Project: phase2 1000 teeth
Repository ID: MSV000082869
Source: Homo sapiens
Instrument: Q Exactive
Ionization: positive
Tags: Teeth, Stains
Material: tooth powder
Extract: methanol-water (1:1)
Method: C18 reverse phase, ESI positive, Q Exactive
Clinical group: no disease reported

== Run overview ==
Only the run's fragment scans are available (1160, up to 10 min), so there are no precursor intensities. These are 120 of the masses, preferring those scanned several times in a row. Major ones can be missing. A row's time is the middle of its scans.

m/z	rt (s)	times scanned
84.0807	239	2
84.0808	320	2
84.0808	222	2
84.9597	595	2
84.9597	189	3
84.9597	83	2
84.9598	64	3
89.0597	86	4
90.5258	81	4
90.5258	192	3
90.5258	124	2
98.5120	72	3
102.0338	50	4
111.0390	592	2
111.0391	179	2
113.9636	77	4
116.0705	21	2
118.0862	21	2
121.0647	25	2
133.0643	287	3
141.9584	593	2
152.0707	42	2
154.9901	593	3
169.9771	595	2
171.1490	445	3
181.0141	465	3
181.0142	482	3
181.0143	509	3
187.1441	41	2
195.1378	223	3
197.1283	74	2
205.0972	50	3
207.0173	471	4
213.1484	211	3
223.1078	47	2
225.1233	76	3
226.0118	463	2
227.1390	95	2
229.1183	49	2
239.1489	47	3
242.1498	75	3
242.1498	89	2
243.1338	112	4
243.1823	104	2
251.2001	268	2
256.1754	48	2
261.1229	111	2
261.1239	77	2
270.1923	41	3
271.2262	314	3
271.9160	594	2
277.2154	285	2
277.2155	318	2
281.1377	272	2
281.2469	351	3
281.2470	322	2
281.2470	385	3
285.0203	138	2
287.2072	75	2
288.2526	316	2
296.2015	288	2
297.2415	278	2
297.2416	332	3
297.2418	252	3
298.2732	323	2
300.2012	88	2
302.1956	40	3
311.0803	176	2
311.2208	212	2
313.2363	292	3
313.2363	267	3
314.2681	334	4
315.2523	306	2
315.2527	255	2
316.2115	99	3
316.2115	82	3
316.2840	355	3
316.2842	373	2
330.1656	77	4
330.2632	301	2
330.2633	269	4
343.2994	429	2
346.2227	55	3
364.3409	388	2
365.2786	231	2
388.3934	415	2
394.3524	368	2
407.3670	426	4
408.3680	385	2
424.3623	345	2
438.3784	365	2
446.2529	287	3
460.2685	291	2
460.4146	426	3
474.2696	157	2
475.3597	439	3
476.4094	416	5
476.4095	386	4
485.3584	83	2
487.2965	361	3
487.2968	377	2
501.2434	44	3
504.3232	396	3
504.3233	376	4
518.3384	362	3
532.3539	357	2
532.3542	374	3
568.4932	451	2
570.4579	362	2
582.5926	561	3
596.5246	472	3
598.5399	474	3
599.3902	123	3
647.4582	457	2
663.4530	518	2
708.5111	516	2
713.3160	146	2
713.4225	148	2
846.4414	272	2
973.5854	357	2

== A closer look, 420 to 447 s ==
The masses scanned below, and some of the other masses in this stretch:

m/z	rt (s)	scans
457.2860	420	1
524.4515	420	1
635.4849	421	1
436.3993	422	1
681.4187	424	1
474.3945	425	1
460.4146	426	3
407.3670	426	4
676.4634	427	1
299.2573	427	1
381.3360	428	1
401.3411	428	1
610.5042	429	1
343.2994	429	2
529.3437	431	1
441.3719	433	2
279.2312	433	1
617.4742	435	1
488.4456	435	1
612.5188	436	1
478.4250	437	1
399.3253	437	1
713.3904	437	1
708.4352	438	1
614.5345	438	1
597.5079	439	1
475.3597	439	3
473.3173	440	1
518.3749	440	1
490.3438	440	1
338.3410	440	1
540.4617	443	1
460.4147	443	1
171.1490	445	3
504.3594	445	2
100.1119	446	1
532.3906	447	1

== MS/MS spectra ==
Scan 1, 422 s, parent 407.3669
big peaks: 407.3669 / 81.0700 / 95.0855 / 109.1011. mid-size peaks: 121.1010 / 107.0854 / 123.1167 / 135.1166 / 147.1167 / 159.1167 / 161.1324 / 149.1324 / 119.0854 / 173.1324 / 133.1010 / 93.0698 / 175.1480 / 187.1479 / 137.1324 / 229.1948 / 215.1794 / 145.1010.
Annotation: Ion formula C30H47+; adduct and structure open. (p = 0.97).
Peak formulas, by exact mass: 81.0700 C6H9+; 93.0698 C7H9+; 95.0855 C7H11+; 107.0854 C8H11+; 109.1011 C8H13+; 119.0854 C9H11+; 121.1010 C9H13+; 123.1167 C9H15+; 133.1010 C10H13+; 135.1166 C10H15+; 137.1324 C10H17+; 145.1010 C11H13+; 147.1167 C11H15+; 149.1324 C11H17+; 159.1167 C12H15+; 161.1324 C12H17+; 173.1324 C13H17+; 175.1480 C13H19+; 187.1479 C14H19+; 215.1794 C16H23+ (C14H24 lost); 229.1948 C17H25+ (C13H22 lost); 407.3669 C30H47+ (precursor)

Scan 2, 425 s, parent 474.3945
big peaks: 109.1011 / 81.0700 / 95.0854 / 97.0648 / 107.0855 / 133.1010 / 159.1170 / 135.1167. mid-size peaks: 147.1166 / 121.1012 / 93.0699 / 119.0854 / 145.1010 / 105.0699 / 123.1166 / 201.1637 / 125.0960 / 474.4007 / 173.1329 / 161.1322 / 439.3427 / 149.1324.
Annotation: Likely formula C30H48O3 ([M+NH4]+, ion C30H52NO3+). (p = 0.88). Class: Prenol lipids.
Peak formulas, by exact mass: 81.0700 C6H9+; 93.0699 C7H9+; 95.0854 C7H11+; 97.0648 C6H9O+; 105.0699 C8H9+; 107.0855 C8H11+; 109.1011 C8H13+; 119.0854 C9H11+; 121.1012 C9H13+; 123.1166 C9H15+; 125.0960 C8H13O+; 133.1010 C10H13+; 135.1167 C10H15+; 145.1010 C11H13+; 147.1166 C11H15+; 149.1324 C11H17+; 159.1170 C12H15+; 161.1322 C12H17+; 173.1329 C13H17+; 201.1637 C15H21+

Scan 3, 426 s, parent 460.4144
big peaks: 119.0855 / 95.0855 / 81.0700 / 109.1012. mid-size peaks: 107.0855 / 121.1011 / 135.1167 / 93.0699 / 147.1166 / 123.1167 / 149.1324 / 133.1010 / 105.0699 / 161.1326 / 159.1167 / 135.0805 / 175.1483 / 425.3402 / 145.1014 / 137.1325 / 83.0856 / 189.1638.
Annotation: Likely formula C30H50O2 ([M+NH4]+, ion C30H54NO2+). (p = 0.93).
Peak formulas, by exact mass: 81.0700 C6H9+; 83.0856 C6H11+; 93.0699 C7H9+; 95.0855 C7H11+; 105.0699 C8H9+; 107.0855 C8H11+; 109.1012 C8H13+; 119.0855 C9H11+; 121.1011 C9H13+; 123.1167 C9H15+; 133.1010 C10H13+; 135.0805 C9H11O+; 135.1167 C10H15+; 137.1325 C10H17+; 145.1014 C11H13+; 147.1166 C11H15+; 149.1324 C11H17+; 159.1167 C12H15+; 161.1326 C12H17+; 175.1483 C13H19+; 189.1638 C14H21+
Ranked candidates for C30H50O2 [M+NH4]+: 20% diepoxysqualene, CC(=CCCC=C(C)CCC=C(C)CCC1OC1(C)C)CCC=C(C)CCC1OC1(C)C; 3% CC(=CCCC=C(C)CCC1OC1(C)C)CCC=C(C)CCC=C(C)CCC1OC1(C)C; 77% none of these

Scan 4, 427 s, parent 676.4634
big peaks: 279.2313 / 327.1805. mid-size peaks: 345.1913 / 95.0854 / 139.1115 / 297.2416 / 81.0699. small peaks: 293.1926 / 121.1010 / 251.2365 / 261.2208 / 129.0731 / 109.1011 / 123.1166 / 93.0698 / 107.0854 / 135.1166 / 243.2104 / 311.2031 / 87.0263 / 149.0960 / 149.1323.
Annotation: Fragments with one fitting formula: 123.1166 C9H15+, 121.1010 C9H13+, 109.1011 C8H13+, 107.0854 C8H11+, 95.0854 C7H11+, 93.0698 C7H9+, 81.0699 C6H9+. No formula scored well. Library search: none.

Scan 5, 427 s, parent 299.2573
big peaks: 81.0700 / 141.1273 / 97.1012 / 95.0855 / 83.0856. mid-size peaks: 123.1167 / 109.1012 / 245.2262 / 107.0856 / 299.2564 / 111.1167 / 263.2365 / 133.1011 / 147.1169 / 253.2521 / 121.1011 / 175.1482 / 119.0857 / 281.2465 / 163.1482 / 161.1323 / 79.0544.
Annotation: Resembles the [M+H]+ spectrum of FA 18:2 (m/z 281.2475); the precursor differs by +H2O. Ion formula C18H35O3+. Reads as water added: a hydrated form, or a less dehydrated ion of the same compound. The scaffold is a hypothesis.
Peak formulas, by exact mass: 81.0700 C6H9+; 83.0856 C6H11+; 95.0855 C7H11+; 97.1012 C7H13+; 107.0856 C8H11+; 109.1012 C8H13+ (C10H22O3 lost); 111.1167 C8H15+ (C10H20O3 lost); 119.0857 C9H11+; 121.1011 C9H13+; 123.1167 C9H15+ (C9H20O3 lost); 133.1011 C10H13+; 141.1273 C9H17O+ (C9H18O2 lost); 147.1169 C11H15+; 161.1323 C12H17+; 163.1482 C12H19+; 245.2262 C18H29+ (3 H2O lost); 263.2365 C18H31O+ (2 H2O lost); 281.2465 C18H33O2+ (H2O lost); 299.2564 C18H35O3+ (precursor)

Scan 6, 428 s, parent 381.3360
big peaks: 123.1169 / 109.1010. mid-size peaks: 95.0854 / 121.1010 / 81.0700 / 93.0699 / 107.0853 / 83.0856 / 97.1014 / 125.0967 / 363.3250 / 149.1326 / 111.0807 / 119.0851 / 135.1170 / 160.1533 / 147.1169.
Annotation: Tentative composition C24H45O3+. (p = 0.79).
Peak formulas, by exact mass: 81.0700 C6H9+; 83.0856 C6H11+; 93.0699 C7H9+; 95.0854 C7H11+; 97.1014 C7H13+; 107.0853 C8H11+; 109.1010 C8H13+; 111.0807 C7H11O+; 119.0851 C9H11+; 121.1010 C9H13+; 123.1169 C9H15+; 125.0967 C8H13O+; 135.1170 C10H15+; 147.1169 C11H15+; 149.1326 C11H17+; 363.3250 C24H43O2+ (H2O lost)

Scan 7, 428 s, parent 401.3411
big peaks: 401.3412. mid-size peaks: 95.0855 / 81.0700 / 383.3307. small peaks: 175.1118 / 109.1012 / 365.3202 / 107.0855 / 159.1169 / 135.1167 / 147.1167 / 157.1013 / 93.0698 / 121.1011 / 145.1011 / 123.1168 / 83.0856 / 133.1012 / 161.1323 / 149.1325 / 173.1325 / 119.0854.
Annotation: [M+H]+, C27H44O2, CC(C)CCCC(C)C1CCC2C3C(=O)C=C4CC(O)CCC4(C)C3CCC12C, 7-Oxocholesterol [level 2] Ambiguous: Calcidiol (C=C1CCC(O)CC1=CC=C1CCCC2(C)C1CCC2C(C)CCCC(C)(C)O) fits too. Class: Lipids and lipid-like molecules > Steroids and steroid derivatives.
Peak formulas, by exact mass: 81.0700 C6H9+; 83.0856 C6H11+; 93.0698 C7H9+; 95.0855 C7H11+; 107.0855 C8H11+; 109.1012 C8H13+; 119.0854 C9H11+; 121.1011 C9H13+; 123.1168 C9H15+; 133.1012 C10H13+; 135.1167 C10H15+; 145.1011 C11H13+; 147.1167 C11H15+; 149.1325 C11H17+; 157.1013 C12H13+; 159.1169 C12H15+; 173.1325 C13H17+; 175.1118 C12H15O+; 365.3202 C27H41+ (2 H2O lost); 383.3307 C27H43O+ (H2O lost); 401.3412 C27H45O2+ (precursor)

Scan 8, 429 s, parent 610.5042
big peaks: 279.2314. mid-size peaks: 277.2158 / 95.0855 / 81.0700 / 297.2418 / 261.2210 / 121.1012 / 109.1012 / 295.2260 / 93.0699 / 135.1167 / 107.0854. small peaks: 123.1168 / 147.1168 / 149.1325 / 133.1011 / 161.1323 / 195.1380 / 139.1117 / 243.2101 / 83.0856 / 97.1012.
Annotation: Likely formula C36H64O6 ([M+NH4]+, ion C36H68NO6+). (p = 0.83).
Peak formulas, by exact mass: 81.0700 C6H9+; 83.0856 C6H11+; 93.0699 C7H9+; 95.0855 C7H11+; 97.1012 C7H13+; 107.0854 C8H11+; 109.1012 C8H13+; 121.1012 C9H13+; 123.1168 C9H15+; 133.1011 C10H13+; 135.1167 C10H15+; 139.1117 C9H15O+; 147.1168 C11H15+; 149.1325 C11H17+; 161.1323 C12H17+; 195.1380 C12H19O2+; 243.2101 C18H27+; 261.2210 C18H29O+; 277.2158 C18H29O2+; 279.2314 C18H31O2+; 295.2260 C18H31O3+; 297.2418 C18H33O3+

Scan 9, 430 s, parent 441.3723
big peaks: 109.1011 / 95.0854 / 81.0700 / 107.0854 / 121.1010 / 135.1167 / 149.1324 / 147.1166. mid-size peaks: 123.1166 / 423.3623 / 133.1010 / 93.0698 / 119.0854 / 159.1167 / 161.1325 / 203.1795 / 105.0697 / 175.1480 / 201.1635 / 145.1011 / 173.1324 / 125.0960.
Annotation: Ion formula C30H49O2+; adduct and structure open. (p = 1.00). Class: Prenol lipids.
Peak formulas, by exact mass: 81.0700 C6H9+; 93.0698 C7H9+; 95.0854 C7H11+; 105.0697 C8H9+; 107.0854 C8H11+; 109.1011 C8H13+; 119.0854 C9H11+; 121.1010 C9H13+; 123.1166 C9H15+; 125.0960 C8H13O+; 133.1010 C10H13+; 135.1167 C10H15+; 145.1011 C11H13+; 147.1166 C11H15+; 149.1324 C11H17+; 159.1167 C12H15+; 161.1325 C12H17+; 173.1324 C13H17+; 175.1480 C13H19+; 201.1635 C15H21+; 203.1795 C15H23+; 423.3623 C30H47O+ (H2O lost)

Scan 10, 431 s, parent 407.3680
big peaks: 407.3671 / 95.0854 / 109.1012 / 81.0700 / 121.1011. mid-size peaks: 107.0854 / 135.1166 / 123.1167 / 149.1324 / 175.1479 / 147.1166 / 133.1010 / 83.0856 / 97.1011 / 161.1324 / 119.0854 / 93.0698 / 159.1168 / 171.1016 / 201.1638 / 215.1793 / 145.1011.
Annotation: Comes out with scan 3, and the two masses fit one molecule, C30H50O2, as [M+NH4]+ there and [M+H-2H2O]+ here. So this ion is probably C30H47+.
Peak formulas, by exact mass: 81.0700 C6H9+; 83.0856 C6H11+; 93.0698 C7H9+; 95.0854 C7H11+; 97.1011 C7H13+; 107.0854 C8H11+; 109.1012 C8H13+; 119.0854 C9H11+; 121.1011 C9H13+; 123.1167 C9H15+; 133.1010 C10H13+; 135.1166 C10H15+; 145.1011 C11H13+; 147.1166 C11H15+; 149.1324 C11H17+; 159.1168 C12H15+; 161.1324 C12H17+; 175.1479 C13H19+; 201.1638 C15H21+; 215.1793 C16H23+ (C14H24 lost); 407.3671 C30H47+ (precursor)

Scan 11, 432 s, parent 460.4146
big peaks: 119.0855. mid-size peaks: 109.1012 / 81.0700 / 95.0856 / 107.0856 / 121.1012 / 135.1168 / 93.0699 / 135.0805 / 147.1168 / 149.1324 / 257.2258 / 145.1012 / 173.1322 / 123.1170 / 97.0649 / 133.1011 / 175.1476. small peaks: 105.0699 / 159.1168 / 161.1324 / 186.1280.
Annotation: Likely formula C30H50O2 ([M+NH4]+, ion C30H54NO2+). (p = 0.93). Class: Prenol lipids.
Peak formulas, by exact mass: 81.0700 C6H9+; 93.0699 C7H9+; 95.0856 C7H11+; 97.0649 C6H9O+; 105.0699 C8H9+; 107.0856 C8H11+; 109.1012 C8H13+; 119.0855 C9H11+; 121.1012 C9H13+; 123.1170 C9H15+; 133.1011 C10H13+; 135.0805 C9H11O+; 135.1168 C10H15+; 145.1012 C11H13+; 147.1168 C11H15+; 149.1324 C11H17+; 159.1168 C12H15+; 161.1324 C12H17+; 173.1322 C13H17+; 175.1476 C13H19+; 186.1280 C13H16N+; 257.2258 C19H29+
Ranked candidates for C30H50O2 [M+NH4]+: 20% diepoxysqualene, CC(=CCCC=C(C)CCC=C(C)CCC1OC1(C)C)CCC=C(C)CCC1OC1(C)C; 3% CC(=CCCC=C(C)CCC1OC1(C)C)CCC=C(C)CCC=C(C)CCC1OC1(C)C; 77% none of these

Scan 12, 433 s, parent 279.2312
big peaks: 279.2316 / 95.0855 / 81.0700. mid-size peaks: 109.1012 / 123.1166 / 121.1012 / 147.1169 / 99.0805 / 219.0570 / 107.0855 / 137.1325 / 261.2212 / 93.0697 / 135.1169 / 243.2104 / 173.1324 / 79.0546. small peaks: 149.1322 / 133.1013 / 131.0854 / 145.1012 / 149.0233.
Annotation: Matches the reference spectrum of FA 18:3: C18H30O2, ion [M+H]+.
Peak formulas, by exact mass: 79.0546 C6H7+; 81.0700 C6H9+ (C12H22O2 lost); 93.0697 C7H9+ (C11H22O2 lost); 95.0855 C7H11+ (C11H20O2 lost); 107.0855 C8H11+ (C10H20O2 lost); 109.1012 C8H13+ (C10H18O2 lost); 121.1012 C9H13+ (C9H18O2 lost); 123.1166 C9H15+ (C9H16O2 lost); 131.0854 C10H11+; 133.1013 C10H13+ (C8H18O2 lost); 135.1169 C10H15+ (C8H16O2 lost); 137.1325 C10H17+ (C8H14O2 lost); 145.1012 C11H13+; 147.1169 C11H15+ (C7H16O2 lost); 149.1322 C11H17+ (C7H14O2 lost); 243.2104 C18H27+ (2 H2O lost); 261.2212 C18H29O+ (H2O lost); 279.2316 C18H31O2+ (precursor)

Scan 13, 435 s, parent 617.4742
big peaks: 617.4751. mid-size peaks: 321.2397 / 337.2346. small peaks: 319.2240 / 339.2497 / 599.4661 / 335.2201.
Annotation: Likely formula C36H66O6 ([M+Na]+, ion C36H66NaO6+). (p = 0.97). Class: Fatty Acyls.
Peak formulas, by exact mass: 319.2240 C18H32NaO3+; 321.2397 C18H34NaO3+; 337.2346 C18H34NaO4+; 339.2497 C18H36NaO4+; 599.4661 C36H64NaO5+ (H2O lost); 617.4751 C36H66NaO6+ (precursor)

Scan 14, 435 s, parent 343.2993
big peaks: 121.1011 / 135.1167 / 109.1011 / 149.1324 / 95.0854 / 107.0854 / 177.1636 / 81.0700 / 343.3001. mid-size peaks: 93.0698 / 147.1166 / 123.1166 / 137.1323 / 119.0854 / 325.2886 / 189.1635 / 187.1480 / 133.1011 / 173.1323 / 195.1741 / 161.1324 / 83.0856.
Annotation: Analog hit: 24(S)-hydroxycholesterol | CC(C)C(O)CCC(C)C1CCC2C3CC=C4CC(O)CCC4(C)C3CCC12C | [M+H-H2O]+ | delta -42.0470 | -C3H6. Ion formula C24H39O+. The formula is firmer than the structure.
Peak formulas, by exact mass: 81.0700 C6H9+; 83.0856 C6H11+; 93.0698 C7H9+; 95.0854 C7H11+; 107.0854 C8H11+; 109.1011 C8H13+; 119.0854 C9H11+; 121.1011 C9H13+; 123.1166 C9H15+; 133.1011 C10H13+; 135.1167 C10H15+; 137.1323 C10H17+; 147.1166 C11H15+ (C13H24O lost); 149.1324 C11H17+ (C13H22O lost); 161.1324 C12H17+ (C12H22O lost); 173.1323 C13H17+ (C11H22O lost); 177.1636 C13H21+ (C11H18O lost); 187.1480 C14H19+ (C10H20O lost); 189.1635 C14H21+ (C10H18O lost); 325.2886 C24H37+ (H2O lost); 343.3001 C24H39O+ (precursor)

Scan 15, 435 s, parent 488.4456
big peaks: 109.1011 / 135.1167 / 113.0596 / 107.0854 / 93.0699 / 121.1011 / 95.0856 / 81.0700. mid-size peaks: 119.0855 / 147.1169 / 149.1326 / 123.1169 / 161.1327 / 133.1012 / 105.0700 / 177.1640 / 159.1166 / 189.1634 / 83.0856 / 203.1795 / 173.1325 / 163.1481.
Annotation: Likely formula C32H54O2 ([M+NH4]+, ion C32H58NO2+). (p = 0.87).
Peak formulas, by exact mass: 81.0700 C6H9+; 83.0856 C6H11+; 93.0699 C7H9+; 95.0856 C7H11+; 105.0700 C8H9+; 107.0854 C8H11+; 109.1011 C8H13+; 113.0596 C6H9O2+; 119.0855 C9H11+; 121.1011 C9H13+; 123.1169 C9H15+; 133.1012 C10H13+; 135.1167 C10H15+; 147.1169 C11H15+; 149.1326 C11H17+; 159.1166 C12H15+; 161.1327 C12H17+; 163.1481 C12H19+; 173.1325 C13H17+; 177.1640 C13H21+; 189.1634 C14H21+; 203.1795 C15H23+

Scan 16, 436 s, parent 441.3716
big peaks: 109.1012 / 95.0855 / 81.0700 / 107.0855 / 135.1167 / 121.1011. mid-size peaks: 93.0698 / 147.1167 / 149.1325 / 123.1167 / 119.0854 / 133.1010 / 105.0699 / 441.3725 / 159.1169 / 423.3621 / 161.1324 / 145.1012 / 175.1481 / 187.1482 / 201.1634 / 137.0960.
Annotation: Ion formula C30H49O2+; adduct and structure open. (p = 1.00). Class: Prenol lipids.
Peak formulas, by exact mass: 81.0700 C6H9+; 93.0698 C7H9+; 95.0855 C7H11+; 105.0699 C8H9+; 107.0855 C8H11+; 109.1012 C8H13+; 119.0854 C9H11+; 121.1011 C9H13+; 123.1167 C9H15+; 133.1010 C10H13+; 135.1167 C10H15+; 137.0960 C9H13O+; 145.1012 C11H13+; 147.1167 C11H15+; 149.1325 C11H17+; 159.1169 C12H15+; 161.1324 C12H17+; 175.1481 C13H19+; 187.1482 C14H19+; 201.1634 C15H21+; 423.3621 C30H47O+ (H2O lost); 441.3725 C30H49O2+ (precursor)
Ranked candidates for C30H48O2 [M+H]+: 8% allobetulone, CC1(C)CCC23CCC4(C)C(CCC5C6(C)CCC(=O)C(C)(C)C6CCC54C)C2C1OC3; 4% Betulinaldehyde, C=C(C)C1CCC2(C=O)CCC3(C)C(CCC4C5(C)CCC(O)C(C)(C)C5CCC43C)C12; 4% CC1(C)CCC23CCC4(C)C(CCC5C6(C)C(=O)CCC(C)(C)C6CCC54C)C2C1OC3; 3% C=C(C=O)C1CCC2(C)CCC3(C)C(CCC4C5(C)CCC(O)C(C)(C)C5CCC43C)C12; 81% none of these

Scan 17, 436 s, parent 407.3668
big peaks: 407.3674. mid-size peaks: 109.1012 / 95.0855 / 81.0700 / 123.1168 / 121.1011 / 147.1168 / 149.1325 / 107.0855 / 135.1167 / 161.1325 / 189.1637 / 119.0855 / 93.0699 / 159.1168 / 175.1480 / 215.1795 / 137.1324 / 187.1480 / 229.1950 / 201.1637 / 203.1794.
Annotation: Appears at about the same time as scan 3, and together they fit one molecule, C30H50O2, as [M+NH4]+ there and [M+H-2H2O]+ here. So this ion is probably C30H47+.
Peak formulas, by exact mass: 81.0700 C6H9+; 93.0699 C7H9+; 95.0855 C7H11+; 107.0855 C8H11+; 109.1012 C8H13+; 119.0855 C9H11+; 121.1011 C9H13+; 123.1168 C9H15+; 135.1167 C10H15+; 137.1324 C10H17+; 147.1168 C11H15+; 149.1325 C11H17+; 159.1168 C12H15+; 161.1325 C12H17+; 175.1480 C13H19+; 187.1480 C14H19+; 189.1637 C14H21+; 201.1637 C15H21+; 203.1794 C15H23+; 215.1795 C16H23+ (C14H24 lost); 229.1950 C17H25+ (C13H22 lost); 407.3674 C30H47+ (precursor)

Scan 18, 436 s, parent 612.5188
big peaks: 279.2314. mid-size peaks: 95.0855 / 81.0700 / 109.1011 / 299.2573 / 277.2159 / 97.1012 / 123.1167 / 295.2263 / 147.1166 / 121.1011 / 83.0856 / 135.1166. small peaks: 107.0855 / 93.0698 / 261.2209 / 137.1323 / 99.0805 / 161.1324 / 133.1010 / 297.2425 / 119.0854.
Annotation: Appears at about the same time as scan 13, and the two masses fit one molecule, C36H66O6, as [M+Na]+ there and [M+NH4]+ here. The ion is then C36H70NO6+.
Peak formulas, by exact mass: 81.0700 C6H9+; 83.0856 C6H11+; 93.0698 C7H9+; 95.0855 C7H11+; 97.1012 C7H13+; 99.0805 C6H11O+; 107.0855 C8H11+; 109.1011 C8H13+; 119.0854 C9H11+; 121.1011 C9H13+; 123.1167 C9H15+; 133.1010 C10H13+; 135.1166 C10H15+; 137.1323 C10H17+; 147.1166 C11H15+; 161.1324 C12H17+; 261.2209 C18H29O+; 277.2159 C18H29O2+; 279.2314 C18H31O2+; 295.2263 C18H31O3+; 297.2425 C18H33O3+; 299.2573 C18H35O3+

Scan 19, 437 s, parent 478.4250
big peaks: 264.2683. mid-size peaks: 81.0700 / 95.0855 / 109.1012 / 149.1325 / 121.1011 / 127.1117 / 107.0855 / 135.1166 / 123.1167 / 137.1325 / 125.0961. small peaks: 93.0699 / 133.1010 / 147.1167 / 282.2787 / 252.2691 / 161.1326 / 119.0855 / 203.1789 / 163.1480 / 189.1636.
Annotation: ceramide; Cer 18:1;O2/12:2; C30H55NO3; [M+H]+.
Peak formulas, by exact mass: 81.0700 C6H9+; 93.0699 C7H9+; 95.0855 C7H11+; 107.0855 C8H11+; 109.1012 C8H13+; 119.0855 C9H11+; 121.1011 C9H13+; 123.1167 C9H15+; 125.0961 C8H13O+; 127.1117 C8H15O+; 133.1010 C10H13+; 135.1166 C10H15+; 137.1325 C10H17+; 147.1167 C11H15+; 149.1325 C11H17+; 161.1326 C12H17+; 163.1480 C12H19+; 189.1636 C14H21+; 203.1789 C15H23+; 252.2691 C17H34N+; 264.2683 C18H34N+; 282.2787 C18H36NO+ (C12H20O2 lost)

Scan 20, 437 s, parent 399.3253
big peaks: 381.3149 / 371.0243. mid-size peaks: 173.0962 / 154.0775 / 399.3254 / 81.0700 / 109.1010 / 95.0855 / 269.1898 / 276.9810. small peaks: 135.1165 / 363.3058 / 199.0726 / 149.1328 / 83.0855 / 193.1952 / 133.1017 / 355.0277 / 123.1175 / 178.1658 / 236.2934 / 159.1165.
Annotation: Ion formula C27H43O2+; adduct and structure open. (p = 0.97). Class: Steroids and steroid derivatives.
Peak formulas, by exact mass: 81.0700 C6H9+; 95.0855 C7H11+; 109.1010 C8H13+; 135.1165 C10H15+; 154.0775 C12H10+•; 173.0962 C12H13O+; 269.1898 C19H25O+ (C8H18O lost); 363.3058 C27H39+ (2 H2O lost); 381.3149 C27H41O+ (H2O lost); 399.3254 C27H43O2+ (precursor)
Ranked candidates for C27H42O2 [M+H]+: 25% CC(C)CCCC(C)C1CCC2C3=C(CCC21C)C1(C)CCC(O)CC1=CC3=O; 11% CC(C)CCCC(C)C1CCC2C3C=CC4=CC(=O)C(O)CC4(C)C3CCC12C; 6% CC1=C(C=CC2=CCCC3(C)C2CCC3C(C)CCCC(C)C)CC(O)CC1=O; 4% CC(C)CCCC(C)C1CCC2C3=CC(=O)C4=CC(O)CCC4(C)C3CCC21C (in silico); 54% none of these

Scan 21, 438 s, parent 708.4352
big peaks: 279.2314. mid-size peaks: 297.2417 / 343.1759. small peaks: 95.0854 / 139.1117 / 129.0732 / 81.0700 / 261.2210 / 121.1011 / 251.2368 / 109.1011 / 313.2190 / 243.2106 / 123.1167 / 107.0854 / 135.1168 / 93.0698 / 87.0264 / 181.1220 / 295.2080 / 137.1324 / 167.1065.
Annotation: Fragments with one fitting formula: 139.1117 C9H15O+, 121.1011 C9H13+, 109.1011 C8H13+, 95.0854 C7H11+, 81.0700 C6H9+. No formula scored well. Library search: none.

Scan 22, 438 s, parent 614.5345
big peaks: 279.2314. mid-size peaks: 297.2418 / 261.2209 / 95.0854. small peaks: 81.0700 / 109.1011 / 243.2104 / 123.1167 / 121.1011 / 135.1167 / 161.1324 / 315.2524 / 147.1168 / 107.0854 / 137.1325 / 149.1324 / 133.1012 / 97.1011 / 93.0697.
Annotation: Likely formula C36H68O6 ([M+NH4]+, ion C36H72NO6+). (p = 0.96).
Peak formulas, by exact mass: 81.0700 C6H9+; 95.0854 C7H11+; 109.1011 C8H13+; 121.1011 C9H13+; 123.1167 C9H15+; 243.2104 C18H27+; 261.2209 C18H29O+; 279.2314 C18H31O2+; 297.2418 C18H33O3+

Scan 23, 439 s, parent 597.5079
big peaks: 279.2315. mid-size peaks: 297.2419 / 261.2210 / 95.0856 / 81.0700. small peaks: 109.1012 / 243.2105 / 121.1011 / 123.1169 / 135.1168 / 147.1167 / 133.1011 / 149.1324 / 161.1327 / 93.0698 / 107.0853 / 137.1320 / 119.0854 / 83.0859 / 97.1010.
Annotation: Elutes with scan 22, and the two masses fit one molecule, C36H68O6, as [M+NH4]+ there and [M+H]+ here. So this ion is probably C36H69O6+.
Peak formulas, by exact mass: 81.0700 C6H9+; 95.0856 C7H11+; 109.1012 C8H13+; 121.1011 C9H13+; 123.1169 C9H15+; 243.2105 C18H27+; 261.2210 C18H29O+; 279.2315 C18H31O2+; 297.2419 C18H33O3+

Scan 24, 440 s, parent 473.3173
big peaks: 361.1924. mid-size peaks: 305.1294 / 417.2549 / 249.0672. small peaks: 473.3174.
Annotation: Likely formula C29H45O3P ([M+H]+, ion C29H46O3P+). (p = 0.93). Class: Benzene and substituted derivatives.
Peak formulas, by exact mass: 249.0672 C13H14O3P+; 305.1294 C17H22O3P+ (C12H24 lost); 361.1924 C21H30O3P+ (C8H16 lost); 417.2549 C25H38O3P+ (C4H8 lost); 473.3174 C29H46O3P+ (precursor)
Ranked candidates for C29H45O3P [M+H]+: 25% CC(C)(C)c1ccc(OP(C)(=O)Oc2ccc(C(C)(C)C)cc2C(C)(C)C)c(C(C)(C)C)c1; 14% bis(2,4-ditert-butylphenyl) methyl phosphite, COP(Oc1ccc(C(C)(C)C)cc1C(C)(C)C)Oc1ccc(C(C)(C)C)cc1C(C)(C)C; 11% Cc1cc(C(C)(C)C)c(OP(O)Oc2ccc(C(C)(C)C)cc2C(C)(C)C)c(C(C)(C)C)c1; 50% none of these

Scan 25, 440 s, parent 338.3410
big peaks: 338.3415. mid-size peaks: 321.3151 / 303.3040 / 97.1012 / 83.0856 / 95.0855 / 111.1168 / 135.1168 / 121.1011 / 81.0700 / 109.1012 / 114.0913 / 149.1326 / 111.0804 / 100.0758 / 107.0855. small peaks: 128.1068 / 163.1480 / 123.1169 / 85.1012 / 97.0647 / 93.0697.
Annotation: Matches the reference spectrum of FA 22:1 amide: C22H43NO, ion [M+H]+. (fatty acid amide).
Peak formulas, by exact mass: 81.0700 C6H9+; 83.0856 C6H11+; 85.1012 C6H13+; 93.0697 C7H9+; 95.0855 C7H11+; 97.0647 C6H9O+; 97.1012 C7H13+; 100.0758 C5H10NO+; 107.0855 C8H11+; 109.1012 C8H13+; 111.0804 C7H11O+; 111.1168 C8H15+; 114.0913 C6H12NO+; 121.1011 C9H13+; 123.1169 C9H15+; 128.1068 C7H14NO+; 135.1168 C10H15+; 149.1326 C11H17+; 163.1480 C12H19+; 303.3040 C22H39+ (H2O + NH3 lost); 321.3151 C22H41O+ (NH3 lost); 338.3415 C22H44NO+ (precursor)

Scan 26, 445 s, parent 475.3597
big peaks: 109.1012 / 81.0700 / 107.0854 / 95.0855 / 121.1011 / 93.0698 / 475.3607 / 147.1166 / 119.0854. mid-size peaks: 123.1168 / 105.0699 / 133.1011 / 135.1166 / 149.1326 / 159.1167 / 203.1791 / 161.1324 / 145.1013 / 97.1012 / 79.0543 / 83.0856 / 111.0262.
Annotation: The ion is best explained as C30H51O2S+.
Peak formulas, by exact mass: 79.0543 C6H7+; 81.0700 C6H9+; 83.0856 C6H11+; 93.0698 C7H9+; 95.0855 C7H11+; 97.1012 C7H13+; 105.0699 C8H9+; 107.0854 C8H11+; 109.1012 C8H13+; 111.0262 C6H7S+; 119.0854 C9H11+; 121.1011 C9H13+; 123.1168 C9H15+; 133.1011 C10H13+; 135.1166 C10H15+; 145.1013 C11H13+; 147.1166 C11H15+; 149.1326 C11H17+; 159.1167 C12H15+; 161.1324 C12H17+; 203.1791 C15H23+; 475.3607 C30H51O2S+ (precursor)

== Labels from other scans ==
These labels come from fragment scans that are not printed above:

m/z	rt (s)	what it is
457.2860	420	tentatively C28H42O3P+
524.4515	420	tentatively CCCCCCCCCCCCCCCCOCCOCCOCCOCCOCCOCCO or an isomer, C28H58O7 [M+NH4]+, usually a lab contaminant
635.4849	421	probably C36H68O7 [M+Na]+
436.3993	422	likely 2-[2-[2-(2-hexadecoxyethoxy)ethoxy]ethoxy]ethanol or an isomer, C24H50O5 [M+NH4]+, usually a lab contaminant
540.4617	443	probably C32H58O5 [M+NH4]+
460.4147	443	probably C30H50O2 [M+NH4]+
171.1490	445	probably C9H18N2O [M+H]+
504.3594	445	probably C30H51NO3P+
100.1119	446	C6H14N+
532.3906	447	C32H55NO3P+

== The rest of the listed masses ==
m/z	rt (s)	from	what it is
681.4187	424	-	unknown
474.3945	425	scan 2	probably C30H48O3 [M+NH4]+
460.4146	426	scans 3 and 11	probably C30H50O2 [M+NH4]+
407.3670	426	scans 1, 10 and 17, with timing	probably [M+H-2H2O]+ of the molecule that gives 460.4146 (C30H50O2)
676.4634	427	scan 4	unknown
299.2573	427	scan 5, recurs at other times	C18H35O3+ (perhaps background, or a peak's tail)
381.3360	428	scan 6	tentatively C24H45O3+
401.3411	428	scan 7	putatively 7-Oxocholesterol or an isomer, C27H44O2 [M+H]+
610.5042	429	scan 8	probably C36H64O6 [M+NH4]+
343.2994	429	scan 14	C24H39O+
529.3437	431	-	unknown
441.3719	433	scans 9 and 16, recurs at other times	C30H49O2+ (perhaps background, or a peak's tail)
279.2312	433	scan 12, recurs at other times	putatively FA 18:3, C18H30O2 [M+H]+ (perhaps background, or a peak's tail)
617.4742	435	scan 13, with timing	probably [M+Na]+ of the molecule that gives 612.5188 (C36H66O6)
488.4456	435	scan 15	probably C32H54O2 [M+NH4]+
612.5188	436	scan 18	probably C36H66O6 [M+NH4]+
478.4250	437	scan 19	Cer 18:1;O2/12:2, C30H55NO3 [M+H]+
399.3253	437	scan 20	C27H43O2+
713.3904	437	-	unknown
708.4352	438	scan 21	unknown
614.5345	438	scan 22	probably C36H68O6 [M+NH4]+
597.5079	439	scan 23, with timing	probably [M+H]+ of the molecule that gives 614.5345 (C36H68O6)
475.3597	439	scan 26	C30H51O2S+
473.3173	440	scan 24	probably C29H45O3P [M+H]+
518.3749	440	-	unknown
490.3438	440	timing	probably [M+NH4]+ of the molecule that gives 473.3173 (C29H45O3P)
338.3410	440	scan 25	putatively FA 22:1 amide, C22H43NO [M+H]+, usually a lab contaminant

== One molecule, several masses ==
- At 426 s, 2 masses probably come from one molecule, C30H50O2: 460.4146 [M+NH4]+ and 407.3670 [M+H-2H2O]+.
- At 436 s, 2 masses probably come from one molecule, C36H66O6: 612.5188 [M+NH4]+ and 617.4742 [M+Na]+.
- At 438 s, 2 masses probably come from one molecule, C36H68O6: 614.5345 [M+NH4]+ and 597.5079 [M+H]+.
- At 440 s, 2 masses probably come from one molecule, C29H45O3P: 473.3173 [M+H]+ and 490.3438 [M+NH4]+.